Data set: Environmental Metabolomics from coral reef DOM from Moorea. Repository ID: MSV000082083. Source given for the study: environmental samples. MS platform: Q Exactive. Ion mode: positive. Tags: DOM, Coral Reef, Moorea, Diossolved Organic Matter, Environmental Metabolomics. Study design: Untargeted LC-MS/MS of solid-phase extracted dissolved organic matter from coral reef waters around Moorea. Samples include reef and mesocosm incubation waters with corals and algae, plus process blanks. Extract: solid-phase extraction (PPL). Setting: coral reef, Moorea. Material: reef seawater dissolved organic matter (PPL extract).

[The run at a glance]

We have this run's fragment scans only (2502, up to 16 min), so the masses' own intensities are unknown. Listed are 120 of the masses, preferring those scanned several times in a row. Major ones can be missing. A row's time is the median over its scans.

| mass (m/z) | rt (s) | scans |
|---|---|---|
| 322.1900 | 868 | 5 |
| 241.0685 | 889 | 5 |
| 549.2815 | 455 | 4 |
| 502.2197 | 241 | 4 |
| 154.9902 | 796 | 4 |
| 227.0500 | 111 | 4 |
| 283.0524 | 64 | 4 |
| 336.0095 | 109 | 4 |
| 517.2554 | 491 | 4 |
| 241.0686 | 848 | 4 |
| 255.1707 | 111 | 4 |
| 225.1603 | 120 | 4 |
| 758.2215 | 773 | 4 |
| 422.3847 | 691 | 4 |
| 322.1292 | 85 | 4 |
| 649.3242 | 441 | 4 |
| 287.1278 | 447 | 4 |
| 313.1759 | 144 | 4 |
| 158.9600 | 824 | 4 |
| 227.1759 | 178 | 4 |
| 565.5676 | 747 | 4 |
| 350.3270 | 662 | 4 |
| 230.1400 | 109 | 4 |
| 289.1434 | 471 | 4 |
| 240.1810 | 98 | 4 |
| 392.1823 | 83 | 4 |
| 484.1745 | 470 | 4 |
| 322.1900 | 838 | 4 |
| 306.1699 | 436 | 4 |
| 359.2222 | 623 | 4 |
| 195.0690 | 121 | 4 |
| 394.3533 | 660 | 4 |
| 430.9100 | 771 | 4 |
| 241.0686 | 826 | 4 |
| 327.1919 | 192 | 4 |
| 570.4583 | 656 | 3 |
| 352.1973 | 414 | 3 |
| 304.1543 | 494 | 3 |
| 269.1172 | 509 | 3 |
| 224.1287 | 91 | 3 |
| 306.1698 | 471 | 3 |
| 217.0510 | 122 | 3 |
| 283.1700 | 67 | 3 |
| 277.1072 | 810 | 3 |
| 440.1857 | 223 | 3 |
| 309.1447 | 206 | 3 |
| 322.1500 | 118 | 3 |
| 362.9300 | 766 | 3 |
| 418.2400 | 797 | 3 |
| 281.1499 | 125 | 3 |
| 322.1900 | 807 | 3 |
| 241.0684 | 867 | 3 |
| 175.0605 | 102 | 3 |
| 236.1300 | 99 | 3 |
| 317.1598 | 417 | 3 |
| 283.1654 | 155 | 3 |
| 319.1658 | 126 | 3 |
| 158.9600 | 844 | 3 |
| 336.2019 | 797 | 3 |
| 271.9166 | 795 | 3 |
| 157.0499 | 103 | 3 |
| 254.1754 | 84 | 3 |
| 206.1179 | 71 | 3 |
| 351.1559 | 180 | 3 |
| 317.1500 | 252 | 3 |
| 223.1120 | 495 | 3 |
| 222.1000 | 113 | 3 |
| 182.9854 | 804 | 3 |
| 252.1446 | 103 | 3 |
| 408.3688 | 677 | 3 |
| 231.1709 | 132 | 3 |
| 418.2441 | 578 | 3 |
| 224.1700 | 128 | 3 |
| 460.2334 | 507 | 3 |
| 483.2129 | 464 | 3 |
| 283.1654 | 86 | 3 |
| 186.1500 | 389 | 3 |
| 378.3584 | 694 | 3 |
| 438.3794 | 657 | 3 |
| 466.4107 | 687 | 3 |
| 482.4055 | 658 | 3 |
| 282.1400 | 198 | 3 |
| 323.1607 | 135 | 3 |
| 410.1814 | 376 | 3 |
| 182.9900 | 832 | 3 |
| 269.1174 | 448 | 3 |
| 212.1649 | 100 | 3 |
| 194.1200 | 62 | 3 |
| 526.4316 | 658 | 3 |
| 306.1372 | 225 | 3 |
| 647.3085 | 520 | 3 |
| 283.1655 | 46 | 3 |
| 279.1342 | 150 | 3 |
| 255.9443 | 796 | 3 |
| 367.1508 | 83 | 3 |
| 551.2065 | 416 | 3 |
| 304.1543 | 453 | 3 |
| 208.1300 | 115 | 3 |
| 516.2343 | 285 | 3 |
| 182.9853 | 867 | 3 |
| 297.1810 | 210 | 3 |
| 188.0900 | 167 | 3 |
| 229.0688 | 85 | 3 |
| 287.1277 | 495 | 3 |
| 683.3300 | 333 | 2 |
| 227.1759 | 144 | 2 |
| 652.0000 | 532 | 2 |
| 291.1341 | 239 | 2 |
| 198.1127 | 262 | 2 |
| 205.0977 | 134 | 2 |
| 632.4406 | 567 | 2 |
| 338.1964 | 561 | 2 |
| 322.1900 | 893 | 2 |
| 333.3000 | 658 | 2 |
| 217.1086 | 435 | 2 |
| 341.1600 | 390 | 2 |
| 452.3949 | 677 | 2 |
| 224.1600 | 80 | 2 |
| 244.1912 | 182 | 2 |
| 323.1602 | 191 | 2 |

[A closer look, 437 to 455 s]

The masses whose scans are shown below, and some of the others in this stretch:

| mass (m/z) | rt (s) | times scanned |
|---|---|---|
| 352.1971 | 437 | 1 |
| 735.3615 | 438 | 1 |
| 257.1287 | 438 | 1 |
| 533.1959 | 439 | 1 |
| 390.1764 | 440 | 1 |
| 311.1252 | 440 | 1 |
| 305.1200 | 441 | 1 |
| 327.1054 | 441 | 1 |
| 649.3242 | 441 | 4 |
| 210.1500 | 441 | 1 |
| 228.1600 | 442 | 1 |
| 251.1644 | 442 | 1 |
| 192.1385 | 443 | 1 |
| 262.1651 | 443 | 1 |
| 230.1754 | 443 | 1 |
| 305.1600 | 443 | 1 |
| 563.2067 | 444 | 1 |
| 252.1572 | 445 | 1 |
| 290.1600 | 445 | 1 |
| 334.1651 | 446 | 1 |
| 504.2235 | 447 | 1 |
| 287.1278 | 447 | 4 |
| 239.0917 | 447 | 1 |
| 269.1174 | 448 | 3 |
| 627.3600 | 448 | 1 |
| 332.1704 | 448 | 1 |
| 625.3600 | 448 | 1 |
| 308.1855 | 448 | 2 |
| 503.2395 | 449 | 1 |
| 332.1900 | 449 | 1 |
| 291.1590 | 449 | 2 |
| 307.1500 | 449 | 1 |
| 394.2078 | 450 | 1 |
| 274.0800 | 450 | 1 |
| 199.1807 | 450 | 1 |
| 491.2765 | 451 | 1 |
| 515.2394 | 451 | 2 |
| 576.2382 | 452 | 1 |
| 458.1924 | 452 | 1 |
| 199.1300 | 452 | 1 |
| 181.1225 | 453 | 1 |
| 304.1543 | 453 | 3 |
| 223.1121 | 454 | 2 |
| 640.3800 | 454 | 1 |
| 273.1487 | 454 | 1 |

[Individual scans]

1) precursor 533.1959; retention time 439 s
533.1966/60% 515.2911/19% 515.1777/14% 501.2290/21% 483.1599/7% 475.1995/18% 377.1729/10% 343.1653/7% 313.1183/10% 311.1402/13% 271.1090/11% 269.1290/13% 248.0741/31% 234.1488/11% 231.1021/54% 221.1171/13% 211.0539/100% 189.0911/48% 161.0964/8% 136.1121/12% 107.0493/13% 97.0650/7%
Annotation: Fragments with one fitting formula: 136.1121 C9H14N+, 107.0493 C7H7O+, 97.0650 C6H9O+. Ranked ion formulas (unconfirmed): C26H33N2O8S+, score 0.20.

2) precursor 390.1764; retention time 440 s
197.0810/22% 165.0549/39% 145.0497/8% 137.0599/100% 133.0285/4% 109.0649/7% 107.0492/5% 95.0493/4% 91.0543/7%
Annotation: C17H28NO9+; most likely C17H24O9 as [M+NH4]+. No structure assigned. (p = 0.92).
Fragment ions: 91.0543: C7H7+; 95.0493: C6H7O+; 107.0492: C7H7O+; 109.0649: C7H9O+; 133.0285: C8H5O2+; 137.0599: C8H9O2+; 145.0497: C6H9O4+; 165.0549: C9H9O3+; 197.0810: C10H13O4+

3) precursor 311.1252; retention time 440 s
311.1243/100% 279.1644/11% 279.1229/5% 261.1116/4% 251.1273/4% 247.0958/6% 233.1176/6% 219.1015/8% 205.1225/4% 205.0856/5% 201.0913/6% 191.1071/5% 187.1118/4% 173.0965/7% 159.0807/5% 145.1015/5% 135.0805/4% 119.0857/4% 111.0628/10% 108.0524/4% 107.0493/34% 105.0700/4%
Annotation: Ion formula C17H20NaO4+; adduct and structure open. This ion alone may not settle the call. (p = 0.96).
Fragment ions: 105.0700: C8H9+; 107.0493: C7H7O+; 119.0857: C9H11+; 135.0805: C9H11O+; 145.1015: C11H13+; 159.0807: C11H11O+; 173.0965: C12H13O+; 187.1118: C13H15O+; 191.1071: C12H15O2+; 201.0913: C13H13O2+; 205.0856: C12H13O3+; 205.1225: C13H17O2+; 219.1015: C13H15O3+; 233.1176: C14H17O3+; 247.0958: C14H15O4+; 251.1273: C14H19O4+; 261.1116: C15H17O4+; 311.1243: C17H20NaO4+ (precursor)

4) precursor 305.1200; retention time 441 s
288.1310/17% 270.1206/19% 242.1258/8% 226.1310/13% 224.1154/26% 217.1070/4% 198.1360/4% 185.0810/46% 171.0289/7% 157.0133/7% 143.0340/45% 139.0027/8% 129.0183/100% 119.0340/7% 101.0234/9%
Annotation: Fragments with one fitting formula: 119.0340 C4H7O4+, 101.0234 C4H5O3+.

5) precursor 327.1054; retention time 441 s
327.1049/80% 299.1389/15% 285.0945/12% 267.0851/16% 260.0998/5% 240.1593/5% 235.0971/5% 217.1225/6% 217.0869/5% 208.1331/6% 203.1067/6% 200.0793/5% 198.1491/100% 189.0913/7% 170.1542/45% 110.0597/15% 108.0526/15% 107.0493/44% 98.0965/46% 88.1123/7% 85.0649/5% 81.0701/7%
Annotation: Tentative composition C13H20NaO8+. A better scan would help confirm this. Some main peaks are unassigned, so the spectrum may be mixed.

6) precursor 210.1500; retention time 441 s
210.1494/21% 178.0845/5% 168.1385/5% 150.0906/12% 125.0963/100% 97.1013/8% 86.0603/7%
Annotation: C12H20NO2+; most likely C12H19NO2 as [M+H]+. No structure assigned. (p = 0.81).
Fragment ions: 86.0603: C4H8NO+; 97.1013: C7H13+; 125.0963: C8H13O+; 150.0906: C9H12NO+; 168.1385: C10H18NO+; 210.1494: C12H20NO2+ (precursor)

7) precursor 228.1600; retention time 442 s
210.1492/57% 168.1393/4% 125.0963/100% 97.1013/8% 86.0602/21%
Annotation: C12H22NO3+; most likely C12H21NO3 as [M+H]+. No structure assigned. (p = 0.94).
Fragment ions: 86.0602: C4H8NO+; 97.1013: C7H13+; 125.0963: C8H13O+; 168.1393: C10H18NO+; 210.1492: C12H20NO2+

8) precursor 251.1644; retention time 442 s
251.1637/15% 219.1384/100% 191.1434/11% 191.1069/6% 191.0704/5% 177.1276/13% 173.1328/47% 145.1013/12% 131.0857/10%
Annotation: C15H23O3+; most likely C15H22O3 as [M+H]+. No structure assigned. (p = 0.91).
Fragment ions: 131.0857: C10H11+; 145.1013: C11H13+; 173.1328: C13H17+; 177.1276: C12H17O+; 191.1069: C12H15O2+; 191.1434: C13H19O+; 219.1384: C14H19O2+; 251.1637: C15H23O3+ (precursor)

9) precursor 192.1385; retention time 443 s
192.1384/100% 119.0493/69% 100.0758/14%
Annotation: [M+H]+ of C12H17NO; best candidate, uncertain: DEET, CCN(CC)C(=O)c1cccc(C)c1. (p = 0.52).
Fragment ions: 100.0758: C5H10NO+; 119.0493: C8H7O+; 192.1384: C12H18NO+ (precursor)
Possible structures for C12H17NO [M+H]+ (probability): DEET, CCN(CC)C(=O)c1cccc(C)c1: 0.52; none of these: 0.48

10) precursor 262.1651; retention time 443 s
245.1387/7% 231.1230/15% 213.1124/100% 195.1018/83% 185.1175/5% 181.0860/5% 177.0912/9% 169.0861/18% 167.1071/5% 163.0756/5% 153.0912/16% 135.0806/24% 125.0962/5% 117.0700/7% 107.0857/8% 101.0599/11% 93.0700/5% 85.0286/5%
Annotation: C12H24NO5+; most likely C12H20O5 as [M+NH4]+. No structure assigned. (p = 0.99).
Fragment ions: 85.0286: C4H5O2+; 93.0700: C7H9+; 101.0599: C5H9O2+; 107.0857: C8H11+; 117.0700: C9H9+; 125.0962: C8H13O+; 135.0806: C9H11O+; 153.0912: C9H13O2+; 163.0756: C10H11O2+; 167.1071: C10H15O2+; 169.0861: C9H13O3+; 177.0912: C11H13O2+; 181.0860: C10H13O3+; 185.1175: C10H17O3+; 195.1018: C11H15O3+; 213.1124: C11H17O4+; 231.1230: C11H19O5+; 245.1387: C12H21O5+

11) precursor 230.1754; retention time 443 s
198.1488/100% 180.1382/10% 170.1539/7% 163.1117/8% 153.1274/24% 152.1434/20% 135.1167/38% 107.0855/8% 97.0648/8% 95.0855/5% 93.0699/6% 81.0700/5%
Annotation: C12H24NO3+; most likely C12H23NO3 as [M+H]+. No structure assigned. (p = 1.00).
Fragment ions: 81.0700: C6H9+; 93.0699: C7H9+; 95.0855: C7H11+; 97.0648: C6H9O+; 107.0855: C8H11+; 135.1167: C10H15+; 152.1434: C10H18N+; 153.1274: C10H17O+; 163.1117: C11H15O+; 170.1539: C10H20NO+; 180.1382: C11H18NO+; 198.1488: C11H20NO2+

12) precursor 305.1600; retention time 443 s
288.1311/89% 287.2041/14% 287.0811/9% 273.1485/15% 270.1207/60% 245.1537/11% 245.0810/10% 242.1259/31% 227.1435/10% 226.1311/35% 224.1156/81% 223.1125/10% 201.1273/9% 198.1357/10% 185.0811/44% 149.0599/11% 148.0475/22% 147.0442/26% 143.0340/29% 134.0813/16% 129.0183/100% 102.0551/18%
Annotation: Tentative composition C14H25O7+. This spectrum alone may not be enough to confirm it.

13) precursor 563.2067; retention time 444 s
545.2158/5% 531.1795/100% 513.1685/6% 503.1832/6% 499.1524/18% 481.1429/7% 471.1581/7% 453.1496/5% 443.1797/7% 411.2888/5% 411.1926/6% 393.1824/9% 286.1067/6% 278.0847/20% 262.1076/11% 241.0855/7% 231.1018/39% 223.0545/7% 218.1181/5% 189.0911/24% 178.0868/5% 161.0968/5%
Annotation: Neutral losses: CH4O to 531.1795. Ranked ion formulas (unconfirmed): C27H35N2O9S+, score 0.11.

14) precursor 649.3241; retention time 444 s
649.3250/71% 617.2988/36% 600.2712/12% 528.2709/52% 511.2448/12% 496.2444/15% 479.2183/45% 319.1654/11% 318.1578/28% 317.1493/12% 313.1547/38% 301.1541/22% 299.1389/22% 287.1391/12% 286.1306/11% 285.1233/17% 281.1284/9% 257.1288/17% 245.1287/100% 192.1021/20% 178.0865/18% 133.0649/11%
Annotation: C35H45N4O8+; most likely C35H44N4O8 as [M+H]+. No structure assigned. (p = 0.96).
Fragment ions: 133.0649: C9H9O+; 178.0865: C10H12NO2+; 192.1021: C11H14NO2+; 245.1287: C14H17N2O2+; 257.1288: C15H17N2O2+; 281.1284: C17H17N2O2+; 285.1233: C16H17N2O3+; 286.1306: C16H18N2O3+•; 287.1391: C16H19N2O3+; 299.1389: C17H19N2O3+; 301.1541: C17H21N2O3+; 313.1547: C18H21N2O3+; 317.1493: C17H21N2O4+; 318.1578: C17H22N2O4+•; 319.1654: C17H23N2O4+; 479.2183: C27H31N2O6+; 496.2444: C27H34N3O6+; 511.2448: C28H35N2O7+; 528.2709: C28H38N3O7+; 600.2712: C34H38N3O7+; 617.2988: C34H41N4O7+; 649.3250: C35H45N4O8+ (precursor)

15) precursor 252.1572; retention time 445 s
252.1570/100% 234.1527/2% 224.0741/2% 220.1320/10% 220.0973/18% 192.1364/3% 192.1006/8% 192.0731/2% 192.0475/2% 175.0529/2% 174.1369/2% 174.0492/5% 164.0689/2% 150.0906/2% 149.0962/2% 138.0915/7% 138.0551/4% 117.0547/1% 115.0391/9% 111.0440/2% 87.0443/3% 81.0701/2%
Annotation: Comes out with scan 11, and together they fit one molecule, C12H23NO3, as [M+H]+ there and [M+Na]+ here. So this ion is probably C12H23NNaO3+.
Fragment ions: 81.0701: C6H9+; 87.0443: C4H7O2+; 111.0440: C6H7O2+; 115.0391: C5H7O3+; 117.0547: C5H9O3+; 138.0915: C8H12NO+; 149.0962: C10H13O+; 150.0906: C9H12NO+; 164.0689: C7H11NNaO2+; 192.1006: C9H15NNaO2+; 192.1364: C10H19NNaO+; 220.1320: C11H19NNaO2+; 252.1570: C12H23NNaO3+ (precursor)

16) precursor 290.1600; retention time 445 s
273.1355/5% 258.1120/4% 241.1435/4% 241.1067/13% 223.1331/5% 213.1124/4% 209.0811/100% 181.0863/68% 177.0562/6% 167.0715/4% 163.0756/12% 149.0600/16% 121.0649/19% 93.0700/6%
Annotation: Ion formula C13H24NO6+; adduct and structure open. (p = 1.00).
Fragment ions: 93.0700: C7H9+; 121.0649: C8H9O+; 149.0600: C9H9O2+; 163.0756: C10H11O2+; 181.0863: C10H13O3+; 209.0811: C11H13O4+; 213.1124: C11H17O4+; 241.1067: C12H17O5+

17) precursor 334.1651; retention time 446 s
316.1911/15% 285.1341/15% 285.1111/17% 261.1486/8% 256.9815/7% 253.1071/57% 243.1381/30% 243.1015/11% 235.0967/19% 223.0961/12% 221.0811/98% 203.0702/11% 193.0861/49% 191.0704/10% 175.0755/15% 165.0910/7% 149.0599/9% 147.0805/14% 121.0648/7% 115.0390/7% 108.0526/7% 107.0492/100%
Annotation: C18H24NO5+; most likely C18H20O5 as [M+NH4]+. No structure assigned. (p = 0.86).
Fragment ions: 107.0492: C7H7O+; 115.0390: C5H7O3+; 121.0648: C8H9O+; 147.0805: C10H11O+; 149.0599: C9H9O2+; 165.0910: C10H13O2+; 175.0755: C11H11O2+; 191.0704: C11H11O3+; 193.0861: C11H13O3+; 203.0702: C12H11O3+; 221.0811: C12H13O4+; 223.0961: C12H15O4+; 235.0967: C13H15O4+; 243.1015: C15H15O3+; 243.1381: C16H19O2+; 253.1071: C13H17O5+; 261.1486: C16H21O3+

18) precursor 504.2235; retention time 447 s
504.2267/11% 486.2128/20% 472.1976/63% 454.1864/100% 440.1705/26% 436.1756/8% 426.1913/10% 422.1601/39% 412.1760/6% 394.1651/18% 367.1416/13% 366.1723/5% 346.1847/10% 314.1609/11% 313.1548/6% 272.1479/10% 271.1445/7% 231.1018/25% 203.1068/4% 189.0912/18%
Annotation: C26H34NO9+; most likely C26H33NO9 as [M+H]+. No structure assigned. (p = 0.96).
Fragment ions: 189.0912: C12H13O2+; 203.1068: C13H15O2+; 231.1018: C14H15O3+; 314.1609: C15H24NO6+; 367.1416: C21H21NO5+•; 394.1651: C23H24NO5+; 412.1760: C23H26NO6+; 422.1601: C24H24NO6+; 426.1913: C24H28NO6+; 436.1756: C25H26NO6+; 440.1705: C24H26NO7+; 454.1864: C25H28NO7+; 472.1976: C25H30NO8+; 486.2128: C26H32NO8+; 504.2267: C26H34NO9+ (precursor)

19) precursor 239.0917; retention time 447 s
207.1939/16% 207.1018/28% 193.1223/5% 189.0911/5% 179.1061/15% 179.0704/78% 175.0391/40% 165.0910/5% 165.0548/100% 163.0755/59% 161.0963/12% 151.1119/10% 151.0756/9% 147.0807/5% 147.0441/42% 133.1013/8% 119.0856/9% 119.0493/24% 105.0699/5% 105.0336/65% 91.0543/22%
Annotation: C12H15O5+; most likely C12H14O5 as [M+H]+. No structure assigned. (p = 0.92).
Fragment ions: 91.0543: C7H7+; 105.0336: C7H5O+; 105.0699: C8H9+; 119.0493: C8H7O+; 119.0856: C9H11+; 133.1013: C10H13+; 147.0441: C9H7O2+; 147.0807: C10H11O+; 151.0756: C9H11O2+; 151.1119: C10H15O+; 161.0963: C11H13O+; 163.0755: C10H11O2+; 165.0548: C9H9O3+; 165.0910: C10H13O2+; 175.0391: C10H7O3+; 179.0704: C10H11O3+
Possible structures for C12H14O5 [M+H]+ (probability): dimethyl 3-oxotricyclo[3.3.0.02,8]octane-1,2-dicarboxylate, COC(=O)C12C(=O)CC3CCC1C32C(=O)OC: 0.06; dimethyl 2-benzyl-2-hydroxypropanedioate, COC(=O)C(O)(Cc1ccccc1)C(=O)OC: 0.04; methyl 2,2-dimethoxy-3-oxo-3-phenylpropanoate, COC(=O)C(OC)(OC)C(=O)c1ccccc1: 0.04; dimethyl 2-methoxy-2-phenylpropanedioate, COC(=O)C(OC)(C(=O)OC)c1ccccc1: 0.04; none of these: 0.82

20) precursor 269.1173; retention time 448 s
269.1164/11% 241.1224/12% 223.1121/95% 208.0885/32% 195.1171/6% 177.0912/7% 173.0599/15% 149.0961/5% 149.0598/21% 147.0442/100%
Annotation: Ion formula C17H17O3+; adduct and structure open. (p = 1.00).
Fragment ions: 147.0442: C9H7O2+; 149.0598: C9H9O2+; 149.0961: C10H13O+; 173.0599: C11H9O2+; 177.0912: C11H13O2+; 195.1171: C15H15+; 208.0885: C15H12O+•; 223.1121: C16H15O+; 241.1224: C16H17O2+; 269.1164: C17H17O3+ (precursor)

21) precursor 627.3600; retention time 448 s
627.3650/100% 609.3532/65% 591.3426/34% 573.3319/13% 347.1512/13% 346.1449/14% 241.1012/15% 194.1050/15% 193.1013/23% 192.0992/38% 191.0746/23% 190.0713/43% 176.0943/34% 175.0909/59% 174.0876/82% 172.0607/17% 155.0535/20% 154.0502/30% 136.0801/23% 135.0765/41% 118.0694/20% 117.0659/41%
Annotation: Fragments with one fitting formula: 174.0876 C6H12N3O3+, 172.0607 C7H10NO4+, 154.0502 C7H8NO3+, 117.0659 C4H9N2O2+.

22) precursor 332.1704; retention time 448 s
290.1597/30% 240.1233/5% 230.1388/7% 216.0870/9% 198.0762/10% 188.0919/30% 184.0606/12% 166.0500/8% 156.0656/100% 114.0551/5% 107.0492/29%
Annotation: Ion formula C15H26NO7+; adduct and structure open. (p = 0.99).
Fragment ions: 107.0492: C7H7O+; 114.0551: C5H8NO2+; 156.0656: C7H10NO3+; 166.0500: C8H8NO3+; 184.0606: C8H10NO4+; 188.0919: C8H14NO4+; 198.0762: C9H12NO4+; 216.0870: C9H14NO5+; 230.1388: C11H20NO4+; 240.1233: C12H18NO4+; 290.1597: C13H24NO6+

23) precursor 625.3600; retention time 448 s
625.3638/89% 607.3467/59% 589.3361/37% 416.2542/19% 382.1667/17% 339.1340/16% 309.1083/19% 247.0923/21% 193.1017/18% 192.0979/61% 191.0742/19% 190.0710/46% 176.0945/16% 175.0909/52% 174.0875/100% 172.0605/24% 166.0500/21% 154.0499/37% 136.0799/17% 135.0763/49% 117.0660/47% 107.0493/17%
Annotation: Fragments with one fitting formula: 174.0875 C6H12N3O3+, 172.0605 C7H10NO4+, 154.0499 C7H8NO3+, 117.0660 C4H9N2O2+, 107.0493 C7H7O+.

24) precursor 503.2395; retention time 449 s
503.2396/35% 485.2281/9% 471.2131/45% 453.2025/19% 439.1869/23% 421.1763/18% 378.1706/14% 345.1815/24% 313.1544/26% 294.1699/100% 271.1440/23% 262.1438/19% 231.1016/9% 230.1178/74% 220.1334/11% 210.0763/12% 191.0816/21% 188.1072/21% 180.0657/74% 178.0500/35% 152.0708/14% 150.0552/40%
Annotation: Neutral losses: CH4O to 471.2131. Ranked ion formulas (unconfirmed): C26H35N2O8+, score 0.88. If C26H35N2O8+: peaks explained: 485.2281 C26H33N2O7+, 471.2131 C25H31N2O7+, 453.2025 C25H29N2O6+, 439.1869 C24H27N2O6+, 421.1763 C24H25N2O5+, 378.1706 C23H24NO4+, 345.1815 C19H25N2O4+, 313.1544 C18H21N2O3+, 294.1699 C16H24NO4+, 271.1440 C16H19N2O2+, 262.1438 C15H20NO3+, 231.1016 C14H15O3+, 230.1178 C14H16NO2+, 220.1334 C13H18NO2+, 210.0763 C10H12NO4+, 191.0816 C10H11N2O2+, 188.1072 C12H14NO+, 180.0657 C9H10NO3+, 178.0500 C9H8NO3+, 152.0708 C8H10NO2+, 150.0552 C8H8NO2+.

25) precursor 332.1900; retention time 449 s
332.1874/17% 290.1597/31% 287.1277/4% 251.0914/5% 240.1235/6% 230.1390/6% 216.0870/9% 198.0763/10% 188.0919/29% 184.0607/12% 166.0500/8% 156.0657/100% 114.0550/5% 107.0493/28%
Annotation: Tentative composition C16H30NO4S+. A better scan would help confirm this. (p = 0.81).
Fragment ions: 107.0493: C7H7O+; 114.0550: C5H8NO2+; 156.0657: C7H10NO3+; 166.0500: C8H8NO3+; 184.0607: C8H10NO4+; 188.0919: C8H14NO4+; 198.0763: C9H12NO4+; 230.1390: C11H20NO4+; 240.1235: C12H18NO4+; 332.1874: C16H30NO4S+ (precursor)

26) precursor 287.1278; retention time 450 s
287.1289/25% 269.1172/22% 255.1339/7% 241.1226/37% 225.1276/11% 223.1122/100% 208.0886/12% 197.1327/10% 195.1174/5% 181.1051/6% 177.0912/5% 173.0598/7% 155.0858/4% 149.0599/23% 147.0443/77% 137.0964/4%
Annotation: Ion formula C17H19O4+; adduct and structure open. (p = 1.00).
Fragment ions: 137.0964: C9H13O+; 147.0443: C9H7O2+; 149.0599: C9H9O2+; 155.0858: C12H11+; 173.0598: C11H9O2+; 177.0912: C11H13O2+; 195.1174: C15H15+; 197.1327: C15H17+; 208.0886: C15H12O+•; 223.1122: C16H15O+; 225.1276: C16H17O+; 241.1226: C16H17O2+; 269.1172: C17H17O3+; 287.1289: C17H19O4+ (precursor)

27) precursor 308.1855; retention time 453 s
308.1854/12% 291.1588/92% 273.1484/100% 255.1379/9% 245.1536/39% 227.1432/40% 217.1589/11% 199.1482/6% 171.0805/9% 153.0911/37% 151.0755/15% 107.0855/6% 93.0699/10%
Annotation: C17H26NO4+; most likely C17H22O4 as [M+NH4]+. No structure assigned. (p = 0.99).
Fragment ions: 93.0699: C7H9+; 107.0855: C8H11+; 151.0755: C9H11O2+; 153.0911: C9H13O2+; 199.1482: C15H19+; 217.1589: C15H21O+; 227.1432: C16H19O+; 245.1536: C16H21O2+; 255.1379: C17H19O2+; 273.1484: C17H21O3+; 291.1588: C17H23O4+; 308.1854: C17H26NO4+ (precursor)

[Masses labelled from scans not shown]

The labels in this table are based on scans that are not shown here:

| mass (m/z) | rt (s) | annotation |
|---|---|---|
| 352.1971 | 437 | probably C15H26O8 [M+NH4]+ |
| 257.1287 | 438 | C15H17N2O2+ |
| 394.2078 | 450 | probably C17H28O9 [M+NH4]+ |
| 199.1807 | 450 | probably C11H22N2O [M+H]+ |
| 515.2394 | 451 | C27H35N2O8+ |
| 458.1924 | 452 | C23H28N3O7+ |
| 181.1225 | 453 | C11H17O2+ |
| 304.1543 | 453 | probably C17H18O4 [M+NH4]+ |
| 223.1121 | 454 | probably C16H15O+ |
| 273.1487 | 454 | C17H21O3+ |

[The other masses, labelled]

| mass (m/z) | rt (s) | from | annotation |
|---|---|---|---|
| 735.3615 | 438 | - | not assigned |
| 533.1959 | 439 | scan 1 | not assigned |
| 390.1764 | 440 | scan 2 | probably C17H24O9 [M+NH4]+ |
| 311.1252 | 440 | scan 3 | probably C17H20NaO4+ |
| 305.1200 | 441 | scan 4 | not assigned |
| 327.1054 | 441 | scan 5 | tentatively C13H20NaO8+ (the spectrum may be mixed) |
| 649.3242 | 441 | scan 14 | probably C35H44N4O8 [M+H]+ |
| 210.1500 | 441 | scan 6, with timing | probably [M+H-H2O]+ of the molecule that gives 228.1600 (C12H21NO3) |
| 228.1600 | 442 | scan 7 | probably C12H21NO3 [M+H]+ |
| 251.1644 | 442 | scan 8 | probably C15H22O3 [M+H]+ |
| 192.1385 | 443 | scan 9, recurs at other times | tentatively DEET, C12H17NO [M+H]+ (perhaps background, or a peak's tail) |
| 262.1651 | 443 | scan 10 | probably C12H20O5 [M+NH4]+ |
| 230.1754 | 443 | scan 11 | probably C12H23NO3 [M+H]+ |
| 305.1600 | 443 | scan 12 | tentatively C14H25O7+ |
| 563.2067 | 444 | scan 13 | not assigned |
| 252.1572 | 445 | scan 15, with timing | probably [M+Na]+ of the molecule that gives 230.1754 (C12H23NO3) |
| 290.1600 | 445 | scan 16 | C13H24NO6+ |
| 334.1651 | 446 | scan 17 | probably C18H20O5 [M+NH4]+ |
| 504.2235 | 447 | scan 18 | probably C26H33NO9 [M+H]+ |
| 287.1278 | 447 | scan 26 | C17H19O4+ |
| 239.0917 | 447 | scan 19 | probably C12H14O5 [M+H]+ |
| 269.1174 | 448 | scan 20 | C17H17O3+ |
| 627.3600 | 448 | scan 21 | not assigned |
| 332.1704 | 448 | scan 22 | C15H26NO7+ |
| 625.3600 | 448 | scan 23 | not assigned |
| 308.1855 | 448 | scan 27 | probably C17H22O4 [M+NH4]+ |
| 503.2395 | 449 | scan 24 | not assigned |
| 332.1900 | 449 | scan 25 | tentatively C16H30NO4S+ |
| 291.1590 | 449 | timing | probably [M+H]+ of the molecule that gives 308.1855 (C17H22O4) |
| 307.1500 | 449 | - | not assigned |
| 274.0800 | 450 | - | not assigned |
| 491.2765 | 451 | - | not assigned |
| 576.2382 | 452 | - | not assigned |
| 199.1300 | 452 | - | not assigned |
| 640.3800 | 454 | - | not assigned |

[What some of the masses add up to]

- At 442 s, 2 masses probably come from one molecule, C12H21NO3: 228.1600 [M+H]+ and 210.1500 [M+H-H2O]+.
- At 443 s, 2 masses probably come from one molecule, C12H23NO3: 230.1754 [M+H]+ and 252.1572 [M+Na]+.
- At 448 s, 2 masses probably come from one molecule, C17H22O4: 308.1855 [M+NH4]+ and 291.1590 [M+H]+.